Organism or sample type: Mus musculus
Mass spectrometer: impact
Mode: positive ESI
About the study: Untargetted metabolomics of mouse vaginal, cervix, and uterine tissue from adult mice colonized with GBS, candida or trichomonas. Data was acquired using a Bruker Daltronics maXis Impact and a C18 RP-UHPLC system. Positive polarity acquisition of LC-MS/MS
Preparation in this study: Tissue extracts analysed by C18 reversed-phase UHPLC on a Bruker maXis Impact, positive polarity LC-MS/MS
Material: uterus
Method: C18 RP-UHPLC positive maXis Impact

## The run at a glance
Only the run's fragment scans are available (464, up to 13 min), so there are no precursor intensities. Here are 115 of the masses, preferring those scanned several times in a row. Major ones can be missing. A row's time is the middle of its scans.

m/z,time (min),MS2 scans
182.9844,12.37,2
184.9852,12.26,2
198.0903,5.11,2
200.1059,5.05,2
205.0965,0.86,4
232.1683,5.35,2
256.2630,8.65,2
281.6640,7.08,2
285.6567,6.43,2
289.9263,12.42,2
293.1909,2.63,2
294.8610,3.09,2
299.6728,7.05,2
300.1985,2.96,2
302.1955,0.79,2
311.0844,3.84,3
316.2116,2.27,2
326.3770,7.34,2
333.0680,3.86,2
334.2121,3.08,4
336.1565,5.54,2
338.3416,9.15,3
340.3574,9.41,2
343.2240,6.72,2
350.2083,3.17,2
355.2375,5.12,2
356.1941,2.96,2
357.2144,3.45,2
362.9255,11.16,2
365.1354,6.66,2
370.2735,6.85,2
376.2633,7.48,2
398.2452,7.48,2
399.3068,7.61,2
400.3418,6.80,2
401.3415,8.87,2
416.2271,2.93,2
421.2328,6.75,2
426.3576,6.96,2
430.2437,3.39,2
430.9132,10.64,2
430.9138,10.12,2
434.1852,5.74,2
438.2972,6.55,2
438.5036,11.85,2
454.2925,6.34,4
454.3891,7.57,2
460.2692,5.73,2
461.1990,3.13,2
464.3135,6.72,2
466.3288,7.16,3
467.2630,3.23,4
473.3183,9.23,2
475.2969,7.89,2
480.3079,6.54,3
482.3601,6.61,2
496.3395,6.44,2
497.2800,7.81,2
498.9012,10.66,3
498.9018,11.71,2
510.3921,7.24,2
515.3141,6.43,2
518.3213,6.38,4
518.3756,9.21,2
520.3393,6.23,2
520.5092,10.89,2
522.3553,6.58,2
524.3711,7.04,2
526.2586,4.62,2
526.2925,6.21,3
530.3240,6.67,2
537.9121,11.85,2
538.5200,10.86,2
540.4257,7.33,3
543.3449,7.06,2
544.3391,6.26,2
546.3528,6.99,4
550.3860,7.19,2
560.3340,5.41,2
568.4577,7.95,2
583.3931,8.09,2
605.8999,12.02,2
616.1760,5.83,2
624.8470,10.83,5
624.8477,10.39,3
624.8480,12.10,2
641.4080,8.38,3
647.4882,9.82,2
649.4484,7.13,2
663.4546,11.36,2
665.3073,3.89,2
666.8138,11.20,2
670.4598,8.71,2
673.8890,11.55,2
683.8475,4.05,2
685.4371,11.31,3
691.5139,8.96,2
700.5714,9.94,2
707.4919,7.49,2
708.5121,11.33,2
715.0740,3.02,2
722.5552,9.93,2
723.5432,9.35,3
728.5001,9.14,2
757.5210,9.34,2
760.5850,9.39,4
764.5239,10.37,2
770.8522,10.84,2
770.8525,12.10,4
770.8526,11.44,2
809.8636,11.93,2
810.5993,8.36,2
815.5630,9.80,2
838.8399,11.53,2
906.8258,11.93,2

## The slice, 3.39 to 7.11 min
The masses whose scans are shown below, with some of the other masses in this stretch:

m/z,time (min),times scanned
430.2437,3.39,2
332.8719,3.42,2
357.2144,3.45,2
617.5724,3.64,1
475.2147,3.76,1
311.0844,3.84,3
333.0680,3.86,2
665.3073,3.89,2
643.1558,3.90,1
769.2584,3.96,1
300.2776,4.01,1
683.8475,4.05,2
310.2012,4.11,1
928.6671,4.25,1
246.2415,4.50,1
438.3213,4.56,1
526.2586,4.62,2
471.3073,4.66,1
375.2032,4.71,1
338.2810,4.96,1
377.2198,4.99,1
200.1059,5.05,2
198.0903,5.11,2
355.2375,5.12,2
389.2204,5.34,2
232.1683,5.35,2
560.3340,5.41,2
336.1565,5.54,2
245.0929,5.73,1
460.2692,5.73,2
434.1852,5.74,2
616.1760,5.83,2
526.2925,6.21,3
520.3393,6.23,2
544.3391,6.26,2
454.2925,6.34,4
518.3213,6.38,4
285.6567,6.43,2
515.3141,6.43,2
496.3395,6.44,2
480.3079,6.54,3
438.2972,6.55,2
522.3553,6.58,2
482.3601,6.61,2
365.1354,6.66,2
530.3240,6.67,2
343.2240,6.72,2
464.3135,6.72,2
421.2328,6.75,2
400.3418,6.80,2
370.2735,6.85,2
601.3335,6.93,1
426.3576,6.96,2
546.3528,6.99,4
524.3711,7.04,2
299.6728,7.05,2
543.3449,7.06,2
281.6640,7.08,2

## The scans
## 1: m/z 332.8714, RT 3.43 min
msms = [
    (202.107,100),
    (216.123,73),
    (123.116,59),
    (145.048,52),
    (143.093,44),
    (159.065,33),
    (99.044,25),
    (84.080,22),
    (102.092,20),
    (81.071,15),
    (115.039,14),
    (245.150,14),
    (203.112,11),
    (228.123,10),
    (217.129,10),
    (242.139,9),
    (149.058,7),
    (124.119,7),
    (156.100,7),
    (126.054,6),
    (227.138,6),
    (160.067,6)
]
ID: Small ions: 123.116 C9H15+, 115.039 C5H7O3+, 102.092 C5H12NO+, 84.080 C5H10N+. Formula: undetermined. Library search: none.

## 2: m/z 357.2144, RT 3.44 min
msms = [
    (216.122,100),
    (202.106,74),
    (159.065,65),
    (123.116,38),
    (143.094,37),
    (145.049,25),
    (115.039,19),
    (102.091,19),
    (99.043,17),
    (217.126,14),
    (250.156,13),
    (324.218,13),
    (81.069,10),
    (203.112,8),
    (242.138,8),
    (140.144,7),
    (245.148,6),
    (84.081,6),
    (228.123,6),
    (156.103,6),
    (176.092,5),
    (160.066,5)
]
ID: Likely magnesium adduct ion: MgC17H34N2O2Cl+.

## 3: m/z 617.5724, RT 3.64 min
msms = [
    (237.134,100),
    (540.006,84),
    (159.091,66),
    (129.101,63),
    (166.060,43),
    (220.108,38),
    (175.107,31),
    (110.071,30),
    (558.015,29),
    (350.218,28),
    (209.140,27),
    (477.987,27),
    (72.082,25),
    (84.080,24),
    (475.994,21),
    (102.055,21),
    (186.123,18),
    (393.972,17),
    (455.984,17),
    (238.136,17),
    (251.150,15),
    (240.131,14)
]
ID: Small ions: 159.091 C10H11N2+, 102.055 C4H8NO2+, 84.080 C5H10N+. Formula: undetermined. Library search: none.

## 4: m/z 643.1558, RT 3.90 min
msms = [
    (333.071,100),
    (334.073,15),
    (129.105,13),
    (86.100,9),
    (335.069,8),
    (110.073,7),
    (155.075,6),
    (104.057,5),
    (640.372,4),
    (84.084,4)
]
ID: Tentative composition C36H28NaO10+.
Annotated peaks:
- 333.071: C18H14NaO5+

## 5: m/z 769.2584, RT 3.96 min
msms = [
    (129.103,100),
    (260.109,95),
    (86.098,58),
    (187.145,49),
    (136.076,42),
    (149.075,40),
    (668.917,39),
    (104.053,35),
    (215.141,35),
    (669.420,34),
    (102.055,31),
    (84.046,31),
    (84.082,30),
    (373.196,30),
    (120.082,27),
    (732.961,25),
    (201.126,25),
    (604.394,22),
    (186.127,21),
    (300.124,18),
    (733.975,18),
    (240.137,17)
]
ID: Small ions: 136.076 C8H10NO+, 102.055 C4H8NO2+. Formula: undetermined. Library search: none.

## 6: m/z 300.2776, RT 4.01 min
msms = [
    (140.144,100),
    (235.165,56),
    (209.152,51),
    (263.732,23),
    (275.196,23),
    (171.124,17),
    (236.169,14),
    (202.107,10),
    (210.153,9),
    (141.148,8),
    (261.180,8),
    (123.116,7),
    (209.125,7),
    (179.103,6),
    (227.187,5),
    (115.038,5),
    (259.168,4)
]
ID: Formula: undetermined. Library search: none.

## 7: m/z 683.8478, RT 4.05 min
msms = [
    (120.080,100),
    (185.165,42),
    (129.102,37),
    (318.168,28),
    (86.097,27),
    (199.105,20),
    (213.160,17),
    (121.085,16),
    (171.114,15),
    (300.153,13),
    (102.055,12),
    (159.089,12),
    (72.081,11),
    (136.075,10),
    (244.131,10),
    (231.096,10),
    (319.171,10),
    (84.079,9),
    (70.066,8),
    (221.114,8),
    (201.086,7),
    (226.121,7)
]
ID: Small ions: 136.075 C8H10NO+, 129.102 C6H13N2O+, 120.080 C8H10N+, 102.055 C4H8NO2+, 86.097 C5H12N+, 72.081 C4H10N+. Formula: undetermined. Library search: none.

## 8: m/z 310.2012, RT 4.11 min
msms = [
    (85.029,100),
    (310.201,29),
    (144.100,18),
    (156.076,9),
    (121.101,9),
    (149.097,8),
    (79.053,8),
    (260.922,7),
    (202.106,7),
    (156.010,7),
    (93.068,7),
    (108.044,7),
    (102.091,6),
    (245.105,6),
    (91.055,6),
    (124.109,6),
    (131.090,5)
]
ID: Tentative composition C17H28NO4+. This scan alone may not settle the call.
Annotated peaks:
- 85.029: C4H5O2+
- 91.055: C7H7+
- 102.091: C5H12NO+
- 108.044: C6H6NO+
- 121.101: C9H13+
- 202.106: C9H16NO4+
- 310.201: C17H28NO4+ precursor

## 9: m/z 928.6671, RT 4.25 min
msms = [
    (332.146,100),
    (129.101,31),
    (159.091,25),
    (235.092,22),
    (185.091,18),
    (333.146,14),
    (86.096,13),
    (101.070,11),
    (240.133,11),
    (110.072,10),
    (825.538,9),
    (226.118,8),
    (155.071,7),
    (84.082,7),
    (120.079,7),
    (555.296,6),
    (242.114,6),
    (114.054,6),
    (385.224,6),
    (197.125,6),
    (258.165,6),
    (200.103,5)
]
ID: Small ions: 159.091 C10H11N2+, 114.054 C5H8NO2+, 101.070 C4H9N2O+, 86.096 C5H12N+. Formula: undetermined. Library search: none.

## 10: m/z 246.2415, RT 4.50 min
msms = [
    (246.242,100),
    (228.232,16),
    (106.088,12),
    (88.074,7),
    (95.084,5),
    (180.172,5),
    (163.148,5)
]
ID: Composition C14H32NO2+; not identified further. This scan alone may not settle the call.

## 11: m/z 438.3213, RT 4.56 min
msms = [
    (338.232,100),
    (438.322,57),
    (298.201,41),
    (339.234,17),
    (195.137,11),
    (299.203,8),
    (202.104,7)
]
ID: Tentative formulas, best first: C25H44NO5+ 0.63. If C25H44NO5+: assigned ions: 338.232 C19H32NO4+, 298.201 C16H28NO4+, 195.137 C12H19O2+. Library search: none.

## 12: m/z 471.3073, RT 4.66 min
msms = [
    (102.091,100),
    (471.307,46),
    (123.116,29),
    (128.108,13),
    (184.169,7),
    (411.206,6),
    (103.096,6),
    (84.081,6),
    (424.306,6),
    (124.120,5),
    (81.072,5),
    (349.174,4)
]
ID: Likely formula C24H42N2O7 ([M+H]+, ion C24H43N2O7+).
Annotated peaks:
- 84.081: C5H10N+
- 102.091: C5H12NO+
- 123.116: C9H15+
- 184.169: C11H22NO+
- 471.307: C24H43N2O7+ precursor

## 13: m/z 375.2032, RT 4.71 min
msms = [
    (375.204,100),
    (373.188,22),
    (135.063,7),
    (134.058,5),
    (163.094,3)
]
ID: Tentative composition C22H28N2NaO2+. This ion alone may not settle the call.

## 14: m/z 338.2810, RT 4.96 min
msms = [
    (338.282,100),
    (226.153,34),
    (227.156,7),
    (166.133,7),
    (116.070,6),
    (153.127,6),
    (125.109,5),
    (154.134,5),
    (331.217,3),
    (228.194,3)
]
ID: Small ions: 153.127 C10H17O+, 116.070 C5H10NO2+. Tentative formulas, best first: C19H36N3O2+ 0.13. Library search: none.

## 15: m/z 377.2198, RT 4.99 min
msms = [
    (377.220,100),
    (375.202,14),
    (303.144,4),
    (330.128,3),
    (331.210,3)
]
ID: Tentative composition C24H29N2O2+. This scan alone may not settle the call.

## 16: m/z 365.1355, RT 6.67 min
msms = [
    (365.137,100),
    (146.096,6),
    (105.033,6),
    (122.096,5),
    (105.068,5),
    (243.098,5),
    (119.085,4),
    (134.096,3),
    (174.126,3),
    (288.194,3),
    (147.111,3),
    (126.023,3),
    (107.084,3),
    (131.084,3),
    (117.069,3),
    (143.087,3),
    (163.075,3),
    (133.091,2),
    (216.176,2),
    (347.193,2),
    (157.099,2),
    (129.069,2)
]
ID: Tentative composition C20H22NaO5+. This scan alone may not settle the call.

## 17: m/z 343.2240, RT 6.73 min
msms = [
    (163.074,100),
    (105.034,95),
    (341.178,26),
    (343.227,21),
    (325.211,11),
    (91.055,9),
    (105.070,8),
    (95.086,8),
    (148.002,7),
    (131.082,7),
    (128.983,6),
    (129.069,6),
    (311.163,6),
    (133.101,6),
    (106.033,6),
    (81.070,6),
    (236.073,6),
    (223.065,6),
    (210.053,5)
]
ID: Precursor loses H2O to 325.211. Small ions: 133.101 C10H13+, 129.069 C10H9+, 105.070 C8H9+, 95.086 C7H11+, 91.055 C7H7+, 81.070 C6H9+. Tentative formulas, best first: C17H31N2O5+ 0.22; C20H32NaO3+ 0.14. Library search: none.

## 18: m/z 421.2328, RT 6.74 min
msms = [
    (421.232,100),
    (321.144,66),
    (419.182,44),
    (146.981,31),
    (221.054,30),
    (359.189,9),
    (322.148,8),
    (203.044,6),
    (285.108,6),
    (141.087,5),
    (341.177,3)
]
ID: [M+Na]+ of C18H39O7P, probably Tri(butoxyethyl)phosphate, CCCCOCCOP(=O)(OCCOCCCC)OCCOCCCC. Class: Organic phosphoric acids and derivatives.
Annotated peaks:
- 146.981: C2H5NaO4P+
- 203.044: C6H13NaO4P+
- 221.054: C6H15NaO5P+
- 285.108: C10H22O7P+
- 321.144: C12H27NaO6P+
- 421.232: C18H39NaO7P+ precursor
Candidates for C18H39O7P [M+Na]+, with the chance of each:
- Tri(butoxyethyl)phosphate, CCCCOCCOP(=O)(OCCOCCCC)OCCOCCCC (88%)
- something else (12%)

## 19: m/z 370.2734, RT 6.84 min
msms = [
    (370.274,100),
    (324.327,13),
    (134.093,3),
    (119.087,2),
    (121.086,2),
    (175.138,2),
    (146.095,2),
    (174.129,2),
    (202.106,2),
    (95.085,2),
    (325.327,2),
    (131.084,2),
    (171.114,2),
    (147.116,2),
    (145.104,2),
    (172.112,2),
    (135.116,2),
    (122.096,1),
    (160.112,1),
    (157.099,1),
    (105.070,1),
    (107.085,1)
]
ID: Tentative composition C24H36NO2+. This scan alone may not settle the call.

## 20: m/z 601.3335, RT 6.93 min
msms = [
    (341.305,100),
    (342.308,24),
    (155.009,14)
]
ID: Likely the lipid LPI 18:0 (C27H53O12P, [M+H]+).
Annotated peaks:
- 155.009: C3H8O5P+
- 341.305: C21H41O3+

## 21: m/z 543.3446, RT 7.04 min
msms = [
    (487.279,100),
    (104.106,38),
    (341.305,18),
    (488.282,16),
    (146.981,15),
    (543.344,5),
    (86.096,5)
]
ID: Precursor loses C4H8 to 487.279. Small ions: 104.106 C5H14NO+. Formula: undetermined. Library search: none.

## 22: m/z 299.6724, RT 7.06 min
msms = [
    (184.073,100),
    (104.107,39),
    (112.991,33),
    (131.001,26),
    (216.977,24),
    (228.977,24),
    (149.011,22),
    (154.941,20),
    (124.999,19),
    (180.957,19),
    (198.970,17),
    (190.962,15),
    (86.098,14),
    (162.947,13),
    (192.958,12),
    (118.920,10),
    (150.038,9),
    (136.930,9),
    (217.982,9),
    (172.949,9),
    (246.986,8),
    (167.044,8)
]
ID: Formula: undetermined. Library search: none.

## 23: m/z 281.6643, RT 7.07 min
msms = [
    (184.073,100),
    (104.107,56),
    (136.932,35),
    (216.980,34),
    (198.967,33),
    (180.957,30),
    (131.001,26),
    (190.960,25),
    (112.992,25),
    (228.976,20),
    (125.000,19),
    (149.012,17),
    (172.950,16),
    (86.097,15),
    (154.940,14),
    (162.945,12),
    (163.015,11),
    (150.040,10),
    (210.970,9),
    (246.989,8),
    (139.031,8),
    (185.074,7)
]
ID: Reads as inorganic or metal-containing ion. This scan alone may not settle the call.

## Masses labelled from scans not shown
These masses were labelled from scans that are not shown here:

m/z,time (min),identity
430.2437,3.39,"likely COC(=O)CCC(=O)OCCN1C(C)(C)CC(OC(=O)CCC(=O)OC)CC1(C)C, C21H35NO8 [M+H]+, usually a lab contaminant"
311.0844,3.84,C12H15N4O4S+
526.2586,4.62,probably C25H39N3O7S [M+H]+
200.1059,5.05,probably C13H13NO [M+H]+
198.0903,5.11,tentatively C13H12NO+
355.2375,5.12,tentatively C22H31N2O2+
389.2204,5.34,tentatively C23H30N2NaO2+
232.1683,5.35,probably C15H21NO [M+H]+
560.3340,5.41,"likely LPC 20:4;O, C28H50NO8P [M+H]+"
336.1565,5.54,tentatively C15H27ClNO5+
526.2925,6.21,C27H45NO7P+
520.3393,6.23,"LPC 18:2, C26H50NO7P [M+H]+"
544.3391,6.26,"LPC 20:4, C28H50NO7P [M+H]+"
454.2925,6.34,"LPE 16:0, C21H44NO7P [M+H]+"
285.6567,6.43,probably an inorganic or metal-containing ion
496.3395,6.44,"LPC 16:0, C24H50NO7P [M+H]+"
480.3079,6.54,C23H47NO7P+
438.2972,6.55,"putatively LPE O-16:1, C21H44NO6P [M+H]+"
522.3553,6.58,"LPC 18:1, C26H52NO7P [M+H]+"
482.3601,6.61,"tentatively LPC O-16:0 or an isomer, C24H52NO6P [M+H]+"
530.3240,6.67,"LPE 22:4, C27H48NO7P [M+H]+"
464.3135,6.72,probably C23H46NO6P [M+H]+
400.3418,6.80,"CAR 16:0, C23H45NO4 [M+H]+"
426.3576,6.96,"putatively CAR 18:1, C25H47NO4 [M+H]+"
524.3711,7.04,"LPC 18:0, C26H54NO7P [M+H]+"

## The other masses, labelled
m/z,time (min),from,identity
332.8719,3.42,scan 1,unassigned
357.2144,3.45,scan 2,probably a magnesium adduct ion
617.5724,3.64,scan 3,unassigned
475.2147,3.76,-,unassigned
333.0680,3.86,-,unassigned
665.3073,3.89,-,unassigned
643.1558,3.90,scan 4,tentatively C36H28NaO10+
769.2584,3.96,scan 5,unassigned
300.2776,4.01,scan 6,unassigned
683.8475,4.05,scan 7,unassigned
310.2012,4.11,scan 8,tentatively C17H28NO4+
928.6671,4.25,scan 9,unassigned
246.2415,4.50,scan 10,probably C14H32NO2+
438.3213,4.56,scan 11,unassigned
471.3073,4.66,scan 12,probably C24H42N2O7 [M+H]+
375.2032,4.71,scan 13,tentatively C22H28N2NaO2+
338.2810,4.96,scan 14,unassigned
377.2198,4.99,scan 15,tentatively C24H29N2O2+
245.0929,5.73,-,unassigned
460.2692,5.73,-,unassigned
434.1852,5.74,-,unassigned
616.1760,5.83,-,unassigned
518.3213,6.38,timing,probably [M+Na]+ of the molecule that gives 496.3395 (LPC 16:0)
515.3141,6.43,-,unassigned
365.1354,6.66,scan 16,tentatively C20H22NaO5+
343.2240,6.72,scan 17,unassigned
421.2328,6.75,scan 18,"likely Tri(butoxyethyl)phosphate, C18H39O7P [M+Na]+, usually a lab contaminant"
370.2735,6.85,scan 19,tentatively C24H36NO2+
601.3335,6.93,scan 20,"likely LPI 18:0, C27H53O12P [M+H]+"
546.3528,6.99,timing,probably [M+Na]+ of the molecule that gives 524.3711 (LPC 18:0)
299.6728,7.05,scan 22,unassigned
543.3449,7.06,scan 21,unassigned
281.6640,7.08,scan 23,probably an inorganic or metal-containing ion

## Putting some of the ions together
- At 6.44 min, 2 masses probably come from one molecule, LPC 16:0 (C24H50NO7P): 496.3395 [M+H]+ and 518.3213 [M+Na]+.
- At 7.04 min, 2 masses probably come from one molecule, LPC 18:0 (C26H54NO7P): 524.3711 [M+H]+ and 546.3528 [M+Na]+.